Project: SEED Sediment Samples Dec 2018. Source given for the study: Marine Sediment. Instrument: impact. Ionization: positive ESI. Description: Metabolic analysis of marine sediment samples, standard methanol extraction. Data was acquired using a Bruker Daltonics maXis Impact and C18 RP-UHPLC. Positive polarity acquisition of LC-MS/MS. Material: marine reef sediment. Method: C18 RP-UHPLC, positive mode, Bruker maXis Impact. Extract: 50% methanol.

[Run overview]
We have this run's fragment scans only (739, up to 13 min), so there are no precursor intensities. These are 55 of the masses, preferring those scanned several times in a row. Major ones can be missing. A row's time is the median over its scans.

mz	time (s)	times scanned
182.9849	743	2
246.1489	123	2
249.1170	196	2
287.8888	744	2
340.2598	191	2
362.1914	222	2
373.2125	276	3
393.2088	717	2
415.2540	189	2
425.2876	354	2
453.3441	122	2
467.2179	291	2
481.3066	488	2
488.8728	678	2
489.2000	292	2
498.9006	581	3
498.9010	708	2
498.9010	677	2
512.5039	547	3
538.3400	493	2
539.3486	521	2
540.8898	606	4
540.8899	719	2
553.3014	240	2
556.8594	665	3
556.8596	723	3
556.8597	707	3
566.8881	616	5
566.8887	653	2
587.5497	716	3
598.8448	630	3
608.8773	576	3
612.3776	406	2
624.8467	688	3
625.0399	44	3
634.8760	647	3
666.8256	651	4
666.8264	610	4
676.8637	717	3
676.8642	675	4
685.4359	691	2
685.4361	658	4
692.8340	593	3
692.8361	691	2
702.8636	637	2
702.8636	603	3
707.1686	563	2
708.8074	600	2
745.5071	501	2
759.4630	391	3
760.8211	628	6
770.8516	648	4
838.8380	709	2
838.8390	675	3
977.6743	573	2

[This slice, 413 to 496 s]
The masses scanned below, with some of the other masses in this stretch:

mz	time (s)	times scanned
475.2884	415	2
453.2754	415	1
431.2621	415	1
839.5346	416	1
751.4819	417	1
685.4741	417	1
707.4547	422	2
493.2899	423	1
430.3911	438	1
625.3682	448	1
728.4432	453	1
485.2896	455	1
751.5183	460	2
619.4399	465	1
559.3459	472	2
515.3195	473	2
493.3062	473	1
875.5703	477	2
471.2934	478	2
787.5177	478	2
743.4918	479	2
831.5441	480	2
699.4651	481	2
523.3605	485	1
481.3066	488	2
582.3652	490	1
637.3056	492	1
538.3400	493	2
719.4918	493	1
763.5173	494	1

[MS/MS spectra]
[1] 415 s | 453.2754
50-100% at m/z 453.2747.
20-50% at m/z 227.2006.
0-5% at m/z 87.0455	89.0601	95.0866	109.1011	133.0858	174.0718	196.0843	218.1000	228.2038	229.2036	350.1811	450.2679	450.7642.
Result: [M+H]+ of C27H36N2O4; best candidate, uncertain: Repaglinide, CCOc1cc(CC(=O)NC(CC(C)C)c2ccccc2N2CCCCC2)ccc1C(=O)O. A better scan would help confirm this.
Fragment ions:
  453.2747 precursor
  227.2006 C14H27O2+
Chance of each structure for C27H36N2O4 [M+H]+:
  Repaglinide, CCOc1cc(CC(=O)NC(CC(C)C)c2ccccc2N2CCCCC2)ccc1C(=O)O: 56%
  other: 44%

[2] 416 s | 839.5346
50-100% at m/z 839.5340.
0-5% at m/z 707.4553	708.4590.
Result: [M+Na]+ of C40H80O16; a weak lead is CCCCCCCCCCCC(=O)OCCOCCOCCOCCOCCOCCOCCOCCOCCOCCOCCOCCOCCOCCO or something close to it.
Fragment ions:
  839.5340 precursor
  707.4553 C34H68NaO13+ loss of C6H12O3

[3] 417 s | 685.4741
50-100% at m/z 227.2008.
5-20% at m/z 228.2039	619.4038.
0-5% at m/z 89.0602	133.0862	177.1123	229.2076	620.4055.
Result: Likely CCCCCCCCCCCC(=O)OCCOCCOCCOCCOCCOCCOCCOCCOCCOCCOCCO or a close isomer (C34H68O13, [M+H]+). Likely class: Fatty Acyls.
Fragment ions:
  619.4038 C32H59O11+
  227.2008 C14H27O2+
  133.0862 C6H13O3+

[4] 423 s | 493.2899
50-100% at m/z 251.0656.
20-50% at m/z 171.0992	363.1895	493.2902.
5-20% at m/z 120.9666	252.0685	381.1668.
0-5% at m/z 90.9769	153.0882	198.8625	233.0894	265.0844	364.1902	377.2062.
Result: Ion C22H47NaO8P+, likely [M+Na]+ of C22H47O8P; structure open.
Fragment ions:
  493.2902 precursor
  363.1895 C15H33NaO6P+ loss of C7H14O2
  251.0656 C7H17NaO6P+
  171.0992 C7H16NaO3+

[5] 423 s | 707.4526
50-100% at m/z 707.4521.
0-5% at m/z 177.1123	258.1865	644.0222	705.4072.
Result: Comes out with scan 3, and together they fit one molecule, C34H68O13, as [M+H]+ there and [M+Na]+ here. So this ion is probably C34H68NaO13+.

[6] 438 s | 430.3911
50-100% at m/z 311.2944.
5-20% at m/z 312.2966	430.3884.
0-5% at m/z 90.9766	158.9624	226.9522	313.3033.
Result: [M]+ of C25H52NO4; a weak lead is bis(2-hydroxyethyl)-methyl-(2-octadecanoyloxyethyl)azanium, CCCCCCCCCCCCCCCCCC(=O)OCC[N+](C)(CCO)CCO or something close to it.
Fragment ions:
  430.3884 precursor
  311.2944 C20H39O2+ loss of C5H13NO2

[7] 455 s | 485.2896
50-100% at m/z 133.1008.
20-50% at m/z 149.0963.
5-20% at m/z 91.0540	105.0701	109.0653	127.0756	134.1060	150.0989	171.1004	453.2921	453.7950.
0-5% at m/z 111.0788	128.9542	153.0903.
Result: [M+H]+ of C29H40O6, probably CCCc1ccc(C2OC(C(O)CO)C3OC(c4ccc(CCC)cc4)OC(CCC)C3O2)cc1.
Fragment ions:
  171.1004 C9H15O3+
  153.0903 C9H13O2+
  149.0963 C10H13O+
  133.1008 C10H13+
  127.0756 C7H11O2+
  109.0653 C7H9O+
  105.0701 C8H9+
  91.0540 C7H7+ benzyl/tropylium
Chance of each structure for C29H40O6 [M+H]+:
  CCCc1ccc(C2OC(C(O)CO)C3OC(c4ccc(CCC)cc4)OC(CCC)C3O2)cc1: 72%
  other: 28%

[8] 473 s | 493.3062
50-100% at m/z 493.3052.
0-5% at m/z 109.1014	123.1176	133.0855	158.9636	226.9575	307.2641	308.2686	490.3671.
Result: Best ion formula, uncertain: C30H41N2O4+. A better scan would help confirm this.

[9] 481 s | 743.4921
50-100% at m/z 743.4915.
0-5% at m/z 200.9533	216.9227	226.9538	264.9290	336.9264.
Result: The ion is C38H72NaO12+. Another ion of the same compound would help confirm this.

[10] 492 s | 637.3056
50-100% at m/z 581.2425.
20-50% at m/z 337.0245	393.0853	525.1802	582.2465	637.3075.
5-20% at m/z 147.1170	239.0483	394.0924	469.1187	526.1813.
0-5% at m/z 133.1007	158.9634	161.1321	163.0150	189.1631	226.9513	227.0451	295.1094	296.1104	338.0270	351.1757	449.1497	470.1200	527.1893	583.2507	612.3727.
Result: Best ion formula, uncertain: C33H51O8P2+.
Fragment ions:
  637.3075 precursor
  581.2425 C29H43O8P2+ loss of C4H8
  525.1802 C25H35O8P2+ loss of C8H16
  469.1187 C21H27O8P2+ loss of C12H24
  393.0853 C15H23O8P2+
  147.1170 C11H15+
Chance of each structure for C33H50O8P2 [M+H]+:
  CC(C)(C)c1ccc(OP2(=O)OCC3(CO2)COP(=O)(Oc2ccc(C(C)(C)C)cc2C(C)(C)C)OC3)c(C(C)(C)C)c1: 47%
  other: 53%

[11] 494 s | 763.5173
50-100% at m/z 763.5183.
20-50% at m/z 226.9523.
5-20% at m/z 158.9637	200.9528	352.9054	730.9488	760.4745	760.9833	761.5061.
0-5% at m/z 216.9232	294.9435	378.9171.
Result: Best ion formula, uncertain: C38H76NaO13+. A better scan would help confirm this.

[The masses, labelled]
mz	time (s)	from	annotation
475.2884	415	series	probably an ethoxylated polymer, one of a series 44.026 Da apart in neutral mass
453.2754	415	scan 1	tentatively Repaglinide, C27H36N2O4 [M+H]+
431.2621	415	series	probably an ethoxylated polymer, one of a series 44.026 Da apart in neutral mass
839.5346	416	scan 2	tentatively CCCCCCCCCCCC(=O)OCCOCCOCCOCCOCCOCCOCCOCCOCCOCCOCCOCCOCCOCCO or an isomer, C40H80O16 [M+Na]+, usually a lab contaminant
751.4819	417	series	probably an ethoxylated polymer, one of a series 44.026 Da apart in neutral mass
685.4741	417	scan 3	likely CCCCCCCCCCCC(=O)OCCOCCOCCOCCOCCOCCOCCOCCOCCOCCOCCO or an isomer, C34H68O13 [M+H]+, usually a lab contaminant
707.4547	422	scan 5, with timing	probably [M+Na]+ of the molecule that gives 685.4741 (C34H68O13), usually a lab contaminant
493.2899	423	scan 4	probably C22H47O8P [M+Na]+
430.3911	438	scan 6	tentatively bis(2-hydroxyethyl)-methyl-(2-octadecanoyloxyethyl)azanium or an isomer, C25H52NO4 [M]+, usually a lab contaminant
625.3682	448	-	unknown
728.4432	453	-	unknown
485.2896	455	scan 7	likely CCCc1ccc(C2OC(C(O)CO)C3OC(c4ccc(CCC)cc4)OC(CCC)C3O2)cc1, C29H40O6 [M+H]+
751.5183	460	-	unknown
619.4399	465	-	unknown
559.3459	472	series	probably an ethoxylated polymer, one of a series 44.026 Da apart in neutral mass
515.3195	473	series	probably an ethoxylated polymer, one of a series 44.026 Da apart in neutral mass
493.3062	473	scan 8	tentatively C30H41N2O4+
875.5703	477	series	probably an ethoxylated polymer, one of a series 44.026 Da apart in neutral mass
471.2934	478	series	probably an ethoxylated polymer, one of a series 44.026 Da apart in neutral mass
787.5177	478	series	probably an ethoxylated polymer, one of a series 44.026 Da apart in neutral mass
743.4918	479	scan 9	probably C38H72NaO12+, in a PEG-type series, so probably a contaminant
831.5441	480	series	probably an ethoxylated polymer, one of a series 44.026 Da apart in neutral mass
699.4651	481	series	probably an ethoxylated polymer, one of a series 44.026 Da apart in neutral mass
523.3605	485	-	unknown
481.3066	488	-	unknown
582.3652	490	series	probably an ethoxylated polymer, one of a series 44.026 Da apart in neutral mass
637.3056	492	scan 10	tentatively C33H51O8P2+
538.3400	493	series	probably an ethoxylated polymer, one of a series 44.026 Da apart in neutral mass
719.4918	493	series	probably an ethoxylated polymer, one of a series 44.026 Da apart in neutral mass
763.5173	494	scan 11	tentatively C38H76NaO13+, in a PEG-type series, so probably a contaminant

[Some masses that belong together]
- At 417 s, 2 masses probably come from one molecule, likely CCCCCCCCCCCC(=O)OCCOCCOCCOCCOCCOCCOCCOCCOCCOCCOCCO or an isomer (C34H68O13), usually a lab contaminant: 685.4741 [M+H]+ and 707.4547 [M+Na]+.